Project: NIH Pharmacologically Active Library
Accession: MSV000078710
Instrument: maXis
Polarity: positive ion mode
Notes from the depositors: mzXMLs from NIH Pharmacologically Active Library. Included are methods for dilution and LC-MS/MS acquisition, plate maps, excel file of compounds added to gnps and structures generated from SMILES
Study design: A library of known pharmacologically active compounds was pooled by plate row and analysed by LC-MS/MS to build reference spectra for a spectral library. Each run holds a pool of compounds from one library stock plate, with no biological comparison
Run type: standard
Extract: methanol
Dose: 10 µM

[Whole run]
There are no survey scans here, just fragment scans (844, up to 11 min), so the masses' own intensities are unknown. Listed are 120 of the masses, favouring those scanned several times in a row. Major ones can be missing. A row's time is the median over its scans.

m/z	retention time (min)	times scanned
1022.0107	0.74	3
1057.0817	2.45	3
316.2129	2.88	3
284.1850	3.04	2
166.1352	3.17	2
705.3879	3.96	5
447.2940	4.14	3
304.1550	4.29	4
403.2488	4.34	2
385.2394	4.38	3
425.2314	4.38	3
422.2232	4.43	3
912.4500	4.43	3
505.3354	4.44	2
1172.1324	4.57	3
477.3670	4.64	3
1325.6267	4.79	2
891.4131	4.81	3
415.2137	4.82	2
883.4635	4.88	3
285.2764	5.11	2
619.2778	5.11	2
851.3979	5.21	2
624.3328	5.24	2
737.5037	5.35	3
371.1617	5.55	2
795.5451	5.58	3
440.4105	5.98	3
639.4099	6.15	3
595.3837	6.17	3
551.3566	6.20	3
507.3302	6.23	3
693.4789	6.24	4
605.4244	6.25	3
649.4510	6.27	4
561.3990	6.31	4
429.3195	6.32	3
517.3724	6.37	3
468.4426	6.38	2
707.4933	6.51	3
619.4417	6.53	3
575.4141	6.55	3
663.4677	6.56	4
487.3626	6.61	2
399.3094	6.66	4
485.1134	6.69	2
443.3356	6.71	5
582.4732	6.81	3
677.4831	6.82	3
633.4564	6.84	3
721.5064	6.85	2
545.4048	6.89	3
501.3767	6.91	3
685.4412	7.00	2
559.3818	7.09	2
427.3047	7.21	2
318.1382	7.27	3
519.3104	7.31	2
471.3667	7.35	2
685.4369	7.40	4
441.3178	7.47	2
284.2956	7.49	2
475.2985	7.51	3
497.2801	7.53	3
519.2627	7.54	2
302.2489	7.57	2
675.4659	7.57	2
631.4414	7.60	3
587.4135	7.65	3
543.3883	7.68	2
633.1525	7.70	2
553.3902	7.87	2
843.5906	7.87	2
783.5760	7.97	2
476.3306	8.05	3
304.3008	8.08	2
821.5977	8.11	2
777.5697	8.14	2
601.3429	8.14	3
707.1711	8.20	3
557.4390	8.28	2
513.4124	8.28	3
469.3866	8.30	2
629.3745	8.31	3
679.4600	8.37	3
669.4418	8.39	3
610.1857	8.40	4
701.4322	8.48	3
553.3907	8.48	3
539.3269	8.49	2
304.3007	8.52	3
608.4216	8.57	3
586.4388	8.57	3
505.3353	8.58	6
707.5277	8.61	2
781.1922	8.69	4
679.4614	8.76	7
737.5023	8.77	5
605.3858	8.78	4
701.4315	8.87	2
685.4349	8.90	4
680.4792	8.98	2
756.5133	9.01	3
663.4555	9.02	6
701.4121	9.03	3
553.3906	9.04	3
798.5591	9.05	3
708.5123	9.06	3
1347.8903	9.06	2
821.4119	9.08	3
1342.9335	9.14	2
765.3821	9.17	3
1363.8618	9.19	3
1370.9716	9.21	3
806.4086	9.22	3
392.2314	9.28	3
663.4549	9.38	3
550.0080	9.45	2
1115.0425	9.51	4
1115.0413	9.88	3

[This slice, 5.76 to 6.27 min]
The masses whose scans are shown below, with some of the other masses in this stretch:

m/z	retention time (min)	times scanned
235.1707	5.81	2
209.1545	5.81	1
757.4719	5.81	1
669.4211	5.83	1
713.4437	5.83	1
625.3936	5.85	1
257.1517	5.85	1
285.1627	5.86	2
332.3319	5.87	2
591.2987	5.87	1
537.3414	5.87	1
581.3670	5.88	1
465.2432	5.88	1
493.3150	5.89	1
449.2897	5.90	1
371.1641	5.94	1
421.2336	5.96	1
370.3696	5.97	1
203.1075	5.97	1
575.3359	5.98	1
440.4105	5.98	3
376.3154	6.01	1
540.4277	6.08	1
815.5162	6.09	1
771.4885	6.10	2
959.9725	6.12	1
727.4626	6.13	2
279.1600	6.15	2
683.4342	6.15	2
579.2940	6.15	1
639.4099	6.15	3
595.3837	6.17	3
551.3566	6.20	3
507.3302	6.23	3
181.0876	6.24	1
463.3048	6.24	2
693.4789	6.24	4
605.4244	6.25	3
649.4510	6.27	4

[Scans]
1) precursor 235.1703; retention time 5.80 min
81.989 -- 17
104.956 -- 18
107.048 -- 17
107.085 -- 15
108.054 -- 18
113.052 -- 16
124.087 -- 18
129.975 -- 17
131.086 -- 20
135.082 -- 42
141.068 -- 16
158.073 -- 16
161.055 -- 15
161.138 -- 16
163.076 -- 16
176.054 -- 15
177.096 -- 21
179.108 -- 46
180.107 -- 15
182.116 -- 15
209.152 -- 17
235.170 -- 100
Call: Ion formula probably C15H23O2+. Much of the strong signal is not assigned to this ion.

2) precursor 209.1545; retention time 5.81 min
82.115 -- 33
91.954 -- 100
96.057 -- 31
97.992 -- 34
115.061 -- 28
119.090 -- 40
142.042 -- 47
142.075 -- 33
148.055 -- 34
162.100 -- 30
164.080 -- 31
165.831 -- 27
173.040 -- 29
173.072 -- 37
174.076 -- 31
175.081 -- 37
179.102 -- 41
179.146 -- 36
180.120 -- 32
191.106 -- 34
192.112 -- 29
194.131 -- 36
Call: Ion formula probably C13H21O2+. A better scan would help confirm this. Much of the strong signal is not assigned to this ion.

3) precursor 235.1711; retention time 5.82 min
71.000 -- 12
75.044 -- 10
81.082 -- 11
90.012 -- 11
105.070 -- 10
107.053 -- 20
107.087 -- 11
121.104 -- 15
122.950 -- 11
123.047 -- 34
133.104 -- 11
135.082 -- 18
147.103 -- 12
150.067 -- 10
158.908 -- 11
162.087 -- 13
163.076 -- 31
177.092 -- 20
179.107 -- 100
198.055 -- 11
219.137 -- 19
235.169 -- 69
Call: Ion formula probably C15H23O2+.
Fragment ions: 75.044 C3H7O2+ loss of C12H16; 105.070 C8H9+ loss of C7H14O2; 107.087 C8H11+ loss of C7H12O2; 163.076 C10H11O2+ loss of C5H12; 177.092 C11H13O2+ loss of C4H10; 179.107 C11H15O2+ loss of C4H8; 219.137 C14H19O2+ loss of CH4; 235.169 precursor

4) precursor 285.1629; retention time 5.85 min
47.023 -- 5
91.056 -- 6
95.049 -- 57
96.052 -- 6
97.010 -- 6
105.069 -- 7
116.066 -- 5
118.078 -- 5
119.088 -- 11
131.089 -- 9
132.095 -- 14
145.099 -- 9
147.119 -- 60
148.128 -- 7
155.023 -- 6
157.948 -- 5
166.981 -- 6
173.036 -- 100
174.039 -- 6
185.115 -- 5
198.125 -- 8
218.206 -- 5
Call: Ion formula probably C15H26O3P+. A better scan would help confirm this.

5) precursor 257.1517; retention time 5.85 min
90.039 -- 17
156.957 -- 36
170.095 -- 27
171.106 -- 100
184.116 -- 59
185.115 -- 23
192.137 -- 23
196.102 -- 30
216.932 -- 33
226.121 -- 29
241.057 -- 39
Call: Ion formula C15H22NaO2+; adduct and structure open. This ion alone may not settle the call. Much of the strong signal is not assigned to this ion.

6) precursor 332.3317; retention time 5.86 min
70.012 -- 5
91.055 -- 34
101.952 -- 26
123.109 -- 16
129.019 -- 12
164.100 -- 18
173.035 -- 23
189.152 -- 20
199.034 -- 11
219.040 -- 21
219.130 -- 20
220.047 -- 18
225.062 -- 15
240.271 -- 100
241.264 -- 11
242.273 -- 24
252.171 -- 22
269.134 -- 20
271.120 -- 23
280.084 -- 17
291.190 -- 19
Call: Benzyl-dimethyl-tetradecylammonium, CCCCCCCCCCCCCC[N+](C)(C)Cc1ccccc1 or a close isomer (C23H42N, [M]+). Much of the strong signal is not assigned to this ion.

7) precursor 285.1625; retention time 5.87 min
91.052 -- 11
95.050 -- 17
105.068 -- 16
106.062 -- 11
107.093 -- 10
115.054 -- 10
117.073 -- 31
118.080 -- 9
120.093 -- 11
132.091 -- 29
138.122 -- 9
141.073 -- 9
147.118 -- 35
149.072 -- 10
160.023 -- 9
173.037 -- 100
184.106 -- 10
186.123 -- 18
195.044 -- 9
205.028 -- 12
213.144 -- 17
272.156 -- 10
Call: Ion formula C15H26O3P+; adduct and structure open. A better scan would help confirm this.

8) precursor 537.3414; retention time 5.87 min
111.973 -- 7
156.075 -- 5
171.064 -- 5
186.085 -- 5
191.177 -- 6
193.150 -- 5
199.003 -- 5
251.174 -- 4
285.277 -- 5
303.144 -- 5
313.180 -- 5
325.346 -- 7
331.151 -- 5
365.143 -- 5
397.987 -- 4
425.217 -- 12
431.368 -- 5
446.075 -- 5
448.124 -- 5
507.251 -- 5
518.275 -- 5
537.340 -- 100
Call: Ion formula probably C28H50NaO8+. A better scan would help confirm this.

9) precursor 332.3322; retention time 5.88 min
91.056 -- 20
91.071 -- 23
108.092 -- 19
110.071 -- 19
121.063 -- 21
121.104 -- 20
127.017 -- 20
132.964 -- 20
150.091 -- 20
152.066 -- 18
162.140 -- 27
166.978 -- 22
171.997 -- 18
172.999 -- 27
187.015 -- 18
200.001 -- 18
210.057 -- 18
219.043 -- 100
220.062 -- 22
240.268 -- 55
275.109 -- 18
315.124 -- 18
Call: Ion formula probably C23H42N+. Much of the strong signal is not assigned to this ion.

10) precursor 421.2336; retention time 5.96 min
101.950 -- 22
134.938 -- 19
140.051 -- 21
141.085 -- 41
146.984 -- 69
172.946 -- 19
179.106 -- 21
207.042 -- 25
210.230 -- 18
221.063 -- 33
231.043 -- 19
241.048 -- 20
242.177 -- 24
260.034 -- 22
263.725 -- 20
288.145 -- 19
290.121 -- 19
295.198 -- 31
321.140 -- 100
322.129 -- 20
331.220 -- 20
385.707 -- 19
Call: [M+Na]+ of C18H39O7P; best candidate, uncertain: Tri(butoxyethyl)phosphate, CCCCOCCOP(=O)(OCCOCCCC)OCCOCCCC.

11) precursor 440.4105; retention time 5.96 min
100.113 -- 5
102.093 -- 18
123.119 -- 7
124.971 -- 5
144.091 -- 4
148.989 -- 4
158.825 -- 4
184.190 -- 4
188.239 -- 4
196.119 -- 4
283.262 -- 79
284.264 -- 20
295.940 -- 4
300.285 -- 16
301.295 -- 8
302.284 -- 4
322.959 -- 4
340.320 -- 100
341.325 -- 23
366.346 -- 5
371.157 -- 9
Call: Likely formula C27H53NO3 ([M+H]+, ion C27H54NO3+). Class: Fatty Acyls.
Fragment ions: 100.113 C6H14N+; 102.093 C5H12NO+; 283.262 C18H35O2+ loss of C9H19NO; 300.285 C18H38NO2+ loss of C9H16O; 340.320 C21H42NO2+ loss of C6H12O
Chance of each structure for C27H53NO3 [M+H]+: CCCCCCCCCCCCCCCC(=O)OCCN1C(C)(C)CC(O)CC1(C)C (in silico): 21%; none of these: 79%

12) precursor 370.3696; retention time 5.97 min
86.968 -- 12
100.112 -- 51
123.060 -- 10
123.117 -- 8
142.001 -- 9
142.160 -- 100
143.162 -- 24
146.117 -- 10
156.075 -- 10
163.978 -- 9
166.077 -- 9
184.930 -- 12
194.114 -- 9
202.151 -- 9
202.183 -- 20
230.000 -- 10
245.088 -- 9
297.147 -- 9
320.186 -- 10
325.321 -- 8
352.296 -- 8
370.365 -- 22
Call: Ion formula probably C23H48NO2+.
Fragment ions: 100.112 C6H14N+; 123.117 C9H15+; 142.160 C9H20N+; 146.117 C7H16NO2+; 370.365 precursor

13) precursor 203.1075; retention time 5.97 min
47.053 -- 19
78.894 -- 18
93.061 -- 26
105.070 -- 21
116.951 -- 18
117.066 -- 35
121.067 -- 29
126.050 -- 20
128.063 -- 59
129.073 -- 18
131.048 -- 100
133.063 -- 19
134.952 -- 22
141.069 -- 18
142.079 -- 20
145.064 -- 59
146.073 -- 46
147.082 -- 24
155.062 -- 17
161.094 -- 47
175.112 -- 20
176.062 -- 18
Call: Ion formula probably C13H15O2+.
Fragment ions: 105.070 C8H9+ loss of C5H6O2; 131.048 C9H7O+ loss of C4H8O; 133.063 C9H9O+ loss of C4H6O; 141.069 C11H9+ loss of C2H6O2; 145.064 C10H9O+ loss of C3H6O; 161.094 C11H13O+ loss of C2H2O; 175.112 C12H15O+ loss of CO

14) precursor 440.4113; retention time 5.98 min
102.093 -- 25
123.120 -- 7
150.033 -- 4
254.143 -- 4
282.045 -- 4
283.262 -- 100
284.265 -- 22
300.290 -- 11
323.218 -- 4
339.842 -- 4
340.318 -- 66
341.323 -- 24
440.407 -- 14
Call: Likely formula C27H53NO3 ([M+H]+, ion C27H54NO3+). Class: Fatty Acyls.
Fragment ions: 283.262 C18H35O2+ loss of C9H19NO; 300.290 C18H38NO2+ loss of C9H16O; 340.318 C21H42NO2+ loss of C6H12O; 440.407 precursor
Chance of each structure for C27H53NO3 [M+H]+: CCCCCCCCCCCCCCCC(=O)OCCN1C(C)(C)CC(O)CC1(C)C (in silico): 21%; none of these: 79%

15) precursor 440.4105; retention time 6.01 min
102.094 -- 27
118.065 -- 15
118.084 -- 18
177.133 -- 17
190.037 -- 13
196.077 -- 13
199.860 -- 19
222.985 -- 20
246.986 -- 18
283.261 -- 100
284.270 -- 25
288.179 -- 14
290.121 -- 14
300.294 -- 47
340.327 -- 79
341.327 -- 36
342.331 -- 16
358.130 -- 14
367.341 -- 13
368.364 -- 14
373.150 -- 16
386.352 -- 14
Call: Ion formula C27H54NO3+; adduct and structure open. A better scan would help confirm this. Much of the strong signal is not assigned to this ion.

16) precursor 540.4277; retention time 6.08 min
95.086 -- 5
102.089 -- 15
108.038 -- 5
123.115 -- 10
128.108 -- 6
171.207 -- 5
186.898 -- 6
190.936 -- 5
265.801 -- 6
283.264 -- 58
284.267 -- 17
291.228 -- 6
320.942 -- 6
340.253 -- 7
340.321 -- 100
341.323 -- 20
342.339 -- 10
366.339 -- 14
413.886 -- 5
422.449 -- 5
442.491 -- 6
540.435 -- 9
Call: Likely formula C31H57NO6 ([M+H]+, ion C31H58NO6+). Class: Fatty Acyls.
Fragment ions: 95.086 C7H11+; 102.089 C5H12NO+; 123.115 C9H15+; 128.108 C7H14NO+; 283.264 C18H35O2+; 291.228 C19H31O2+; 340.321 C21H42NO2+; 342.339 C21H44NO2+ loss of C10H14O4; 366.339 C23H44NO2+ loss of C8H14O4
Chance of each structure for C31H57NO6 [M+H]+: CCCCCCCCCCCCCCCC(=O)OCCN1C(C)(C)CC(OC(=O)CCC(=O)O)CC1(C)C (in silico): 23%; none of these: 77%

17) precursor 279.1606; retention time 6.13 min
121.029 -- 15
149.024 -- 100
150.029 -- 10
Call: Ion formula probably C16H23O4+. A better scan would help confirm this.
Fragment ions: 121.029 C7H5O2+ loss of C9H18O2; 149.024 C8H5O3+ loss of C8H18O
Chance of each structure for C16H22O4 [M+H]+: Dibutyl phthalate, CCCCOC(=O)c1ccccc1C(=O)OCCCC: 14%; Octyl hydrogen phthalate, CCCCCCCCOC(=O)c1ccccc1C(=O)O: 6%; none of these: 80%

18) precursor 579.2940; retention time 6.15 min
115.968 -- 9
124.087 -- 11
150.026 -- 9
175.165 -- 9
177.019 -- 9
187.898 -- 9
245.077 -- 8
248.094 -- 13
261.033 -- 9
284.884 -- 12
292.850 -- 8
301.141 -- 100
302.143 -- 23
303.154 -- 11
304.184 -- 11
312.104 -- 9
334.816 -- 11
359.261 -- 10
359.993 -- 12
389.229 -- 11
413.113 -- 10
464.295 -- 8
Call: Ion formula probably C32H44NaO8+. A better scan would help confirm this.
Fragment ions: 177.019 C9H5O4+; 245.077 C12H14NaO4+; 303.154 C16H24NaO4+; 359.261 C23H35O3+

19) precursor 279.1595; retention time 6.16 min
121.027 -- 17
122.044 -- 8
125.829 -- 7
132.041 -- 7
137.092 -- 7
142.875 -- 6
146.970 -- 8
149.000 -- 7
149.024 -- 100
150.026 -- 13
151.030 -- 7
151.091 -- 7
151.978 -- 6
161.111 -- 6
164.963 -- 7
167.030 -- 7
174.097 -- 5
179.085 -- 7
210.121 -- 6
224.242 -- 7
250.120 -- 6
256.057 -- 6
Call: Likely formula C16H22O4 ([M+H]+, ion C16H23O4+). Class: Benzene and substituted derivatives.
Fragment ions: 121.027 C7H5O2+ loss of C9H18O2; 149.024 C8H5O3+ loss of C8H18O; 179.085 C14H11+
Chance of each structure for C16H22O4 [M+H]+: Octyl hydrogen phthalate, CCCCCCCCOC(=O)c1ccccc1C(=O)O: 7%; Diisobutyl phthalate, CC(C)COC(=O)c1ccccc1C(=O)OCC(C)C: 5%; Dibutyl phthalate, CCCCOC(=O)c1ccccc1C(=O)OCCCC: 3%; none of these: 85%

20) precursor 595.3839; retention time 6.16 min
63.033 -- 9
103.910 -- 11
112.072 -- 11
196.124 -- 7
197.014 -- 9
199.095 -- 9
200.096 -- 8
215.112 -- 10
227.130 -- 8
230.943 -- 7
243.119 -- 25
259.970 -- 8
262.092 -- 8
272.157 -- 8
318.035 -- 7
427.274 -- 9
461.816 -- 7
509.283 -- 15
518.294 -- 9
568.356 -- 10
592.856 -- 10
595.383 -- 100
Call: Ion formula probably C33H55O9+. A better scan would help confirm this.

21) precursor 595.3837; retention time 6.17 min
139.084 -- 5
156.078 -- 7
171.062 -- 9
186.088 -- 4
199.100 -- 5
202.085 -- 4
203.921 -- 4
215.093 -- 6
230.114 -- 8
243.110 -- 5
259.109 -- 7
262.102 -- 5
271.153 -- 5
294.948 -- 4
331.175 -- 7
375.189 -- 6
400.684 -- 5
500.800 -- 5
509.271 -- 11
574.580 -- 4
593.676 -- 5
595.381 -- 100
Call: Ion formula probably C33H55O9+. A better scan would help confirm this.

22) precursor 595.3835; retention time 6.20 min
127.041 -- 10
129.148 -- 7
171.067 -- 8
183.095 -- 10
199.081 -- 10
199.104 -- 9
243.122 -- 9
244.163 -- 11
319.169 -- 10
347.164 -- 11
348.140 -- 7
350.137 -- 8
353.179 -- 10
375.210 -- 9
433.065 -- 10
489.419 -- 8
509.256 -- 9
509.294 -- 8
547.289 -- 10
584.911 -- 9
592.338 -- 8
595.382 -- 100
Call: Ion formula probably C33H55O9+. A better scan would help confirm this.

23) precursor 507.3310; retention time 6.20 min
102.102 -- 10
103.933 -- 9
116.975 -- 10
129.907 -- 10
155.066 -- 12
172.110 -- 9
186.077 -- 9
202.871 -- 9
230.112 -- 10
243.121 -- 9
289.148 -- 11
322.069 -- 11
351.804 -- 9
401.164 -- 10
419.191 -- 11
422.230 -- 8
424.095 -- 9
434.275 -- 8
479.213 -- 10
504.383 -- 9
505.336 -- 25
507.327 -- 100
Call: Ion formula probably C29H47O7+. A better scan would help confirm this.

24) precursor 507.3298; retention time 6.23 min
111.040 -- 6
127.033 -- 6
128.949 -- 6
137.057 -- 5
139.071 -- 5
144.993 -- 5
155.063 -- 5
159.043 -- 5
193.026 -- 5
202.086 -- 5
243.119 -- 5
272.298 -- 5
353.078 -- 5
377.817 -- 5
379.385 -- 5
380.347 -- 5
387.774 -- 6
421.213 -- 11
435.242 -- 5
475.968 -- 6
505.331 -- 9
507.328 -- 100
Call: Ion formula probably C29H47O7+. A better scan would help confirm this.

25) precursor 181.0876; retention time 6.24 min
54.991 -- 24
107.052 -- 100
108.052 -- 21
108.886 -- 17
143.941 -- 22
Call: Ion formula C10H13O3+; adduct and structure open. A better scan would help confirm this. Much of the strong signal is not assigned to this ion.

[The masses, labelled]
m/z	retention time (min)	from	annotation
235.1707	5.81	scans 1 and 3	tentatively C15H23O2+ (the spectrum may be mixed)
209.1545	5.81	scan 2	tentatively C13H21O2+ (the spectrum may be mixed)
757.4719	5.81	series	probably an ethoxylated polymer, in a series 44.026 Da apart in neutral mass
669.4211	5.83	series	probably an ethoxylated polymer, in a series 44.026 Da apart in neutral mass
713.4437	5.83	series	probably an ethoxylated polymer, in a series 44.026 Da apart in neutral mass
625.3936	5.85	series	probably an ethoxylated polymer, in a series 44.026 Da apart in neutral mass
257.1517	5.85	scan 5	probably C15H22NaO2+ (the spectrum may be mixed)
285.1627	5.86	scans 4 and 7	tentatively C15H26O3P+
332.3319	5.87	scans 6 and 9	likely Benzyl-dimethyl-tetradecylammonium or an isomer, C23H42N [M]+ (the spectrum may be mixed), usually a lab contaminant
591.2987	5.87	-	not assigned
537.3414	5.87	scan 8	tentatively C28H50NaO8+, in a PEG-type series, so probably a contaminant
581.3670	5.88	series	probably an ethoxylated polymer, in a series 44.026 Da apart in neutral mass
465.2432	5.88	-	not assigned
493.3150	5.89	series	probably an ethoxylated polymer, in a series 44.026 Da apart in neutral mass
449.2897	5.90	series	probably an ethoxylated polymer, in a series 44.026 Da apart in neutral mass
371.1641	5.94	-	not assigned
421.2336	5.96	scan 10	tentatively Tri(butoxyethyl)phosphate, C18H39O7P [M+Na]+, usually a lab contaminant
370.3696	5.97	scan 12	tentatively C23H48NO2+
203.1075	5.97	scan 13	tentatively C13H15O2+
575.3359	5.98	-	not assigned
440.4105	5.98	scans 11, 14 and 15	probably C27H53NO3 [M+H]+
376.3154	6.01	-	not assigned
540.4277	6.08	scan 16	probably C31H57NO6 [M+H]+
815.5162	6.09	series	probably an ethoxylated polymer, in a series 44.026 Da apart in neutral mass
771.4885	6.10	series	probably an ethoxylated polymer, in a series 44.026 Da apart in neutral mass
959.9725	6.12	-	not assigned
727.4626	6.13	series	probably an ethoxylated polymer, in a series 44.026 Da apart in neutral mass
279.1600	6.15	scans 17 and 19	probably C16H22O4 [M+H]+
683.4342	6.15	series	probably an ethoxylated polymer, in a series 44.026 Da apart in neutral mass
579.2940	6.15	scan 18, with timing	probably [2M+Na]+ of the molecule that gives 279.1600 (C16H22O4)
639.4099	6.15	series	probably an ethoxylated polymer, in a series 44.026 Da apart in neutral mass
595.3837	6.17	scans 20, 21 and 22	tentatively C33H55O9+, in a PEG-type series, so probably a contaminant
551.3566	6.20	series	probably an ethoxylated polymer, in a series 44.026 Da apart in neutral mass
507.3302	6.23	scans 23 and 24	tentatively C29H47O7+, in a PEG-type series, so probably a contaminant
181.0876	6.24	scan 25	probably C10H13O3+ (the spectrum may be mixed)
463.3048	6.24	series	probably an ethoxylated polymer, in a series 44.026 Da apart in neutral mass
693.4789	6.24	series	probably an ethoxylated polymer, in a series 44.026 Da apart in neutral mass
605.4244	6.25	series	probably an ethoxylated polymer, in a series 44.026 Da apart in neutral mass
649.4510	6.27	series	probably an ethoxylated polymer, in a series 44.026 Da apart in neutral mass

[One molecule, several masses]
- At 6.15 min, 2 masses probably come from one molecule, C16H22O4: 279.1600 [M+H]+ and 579.2940 [2M+Na]+.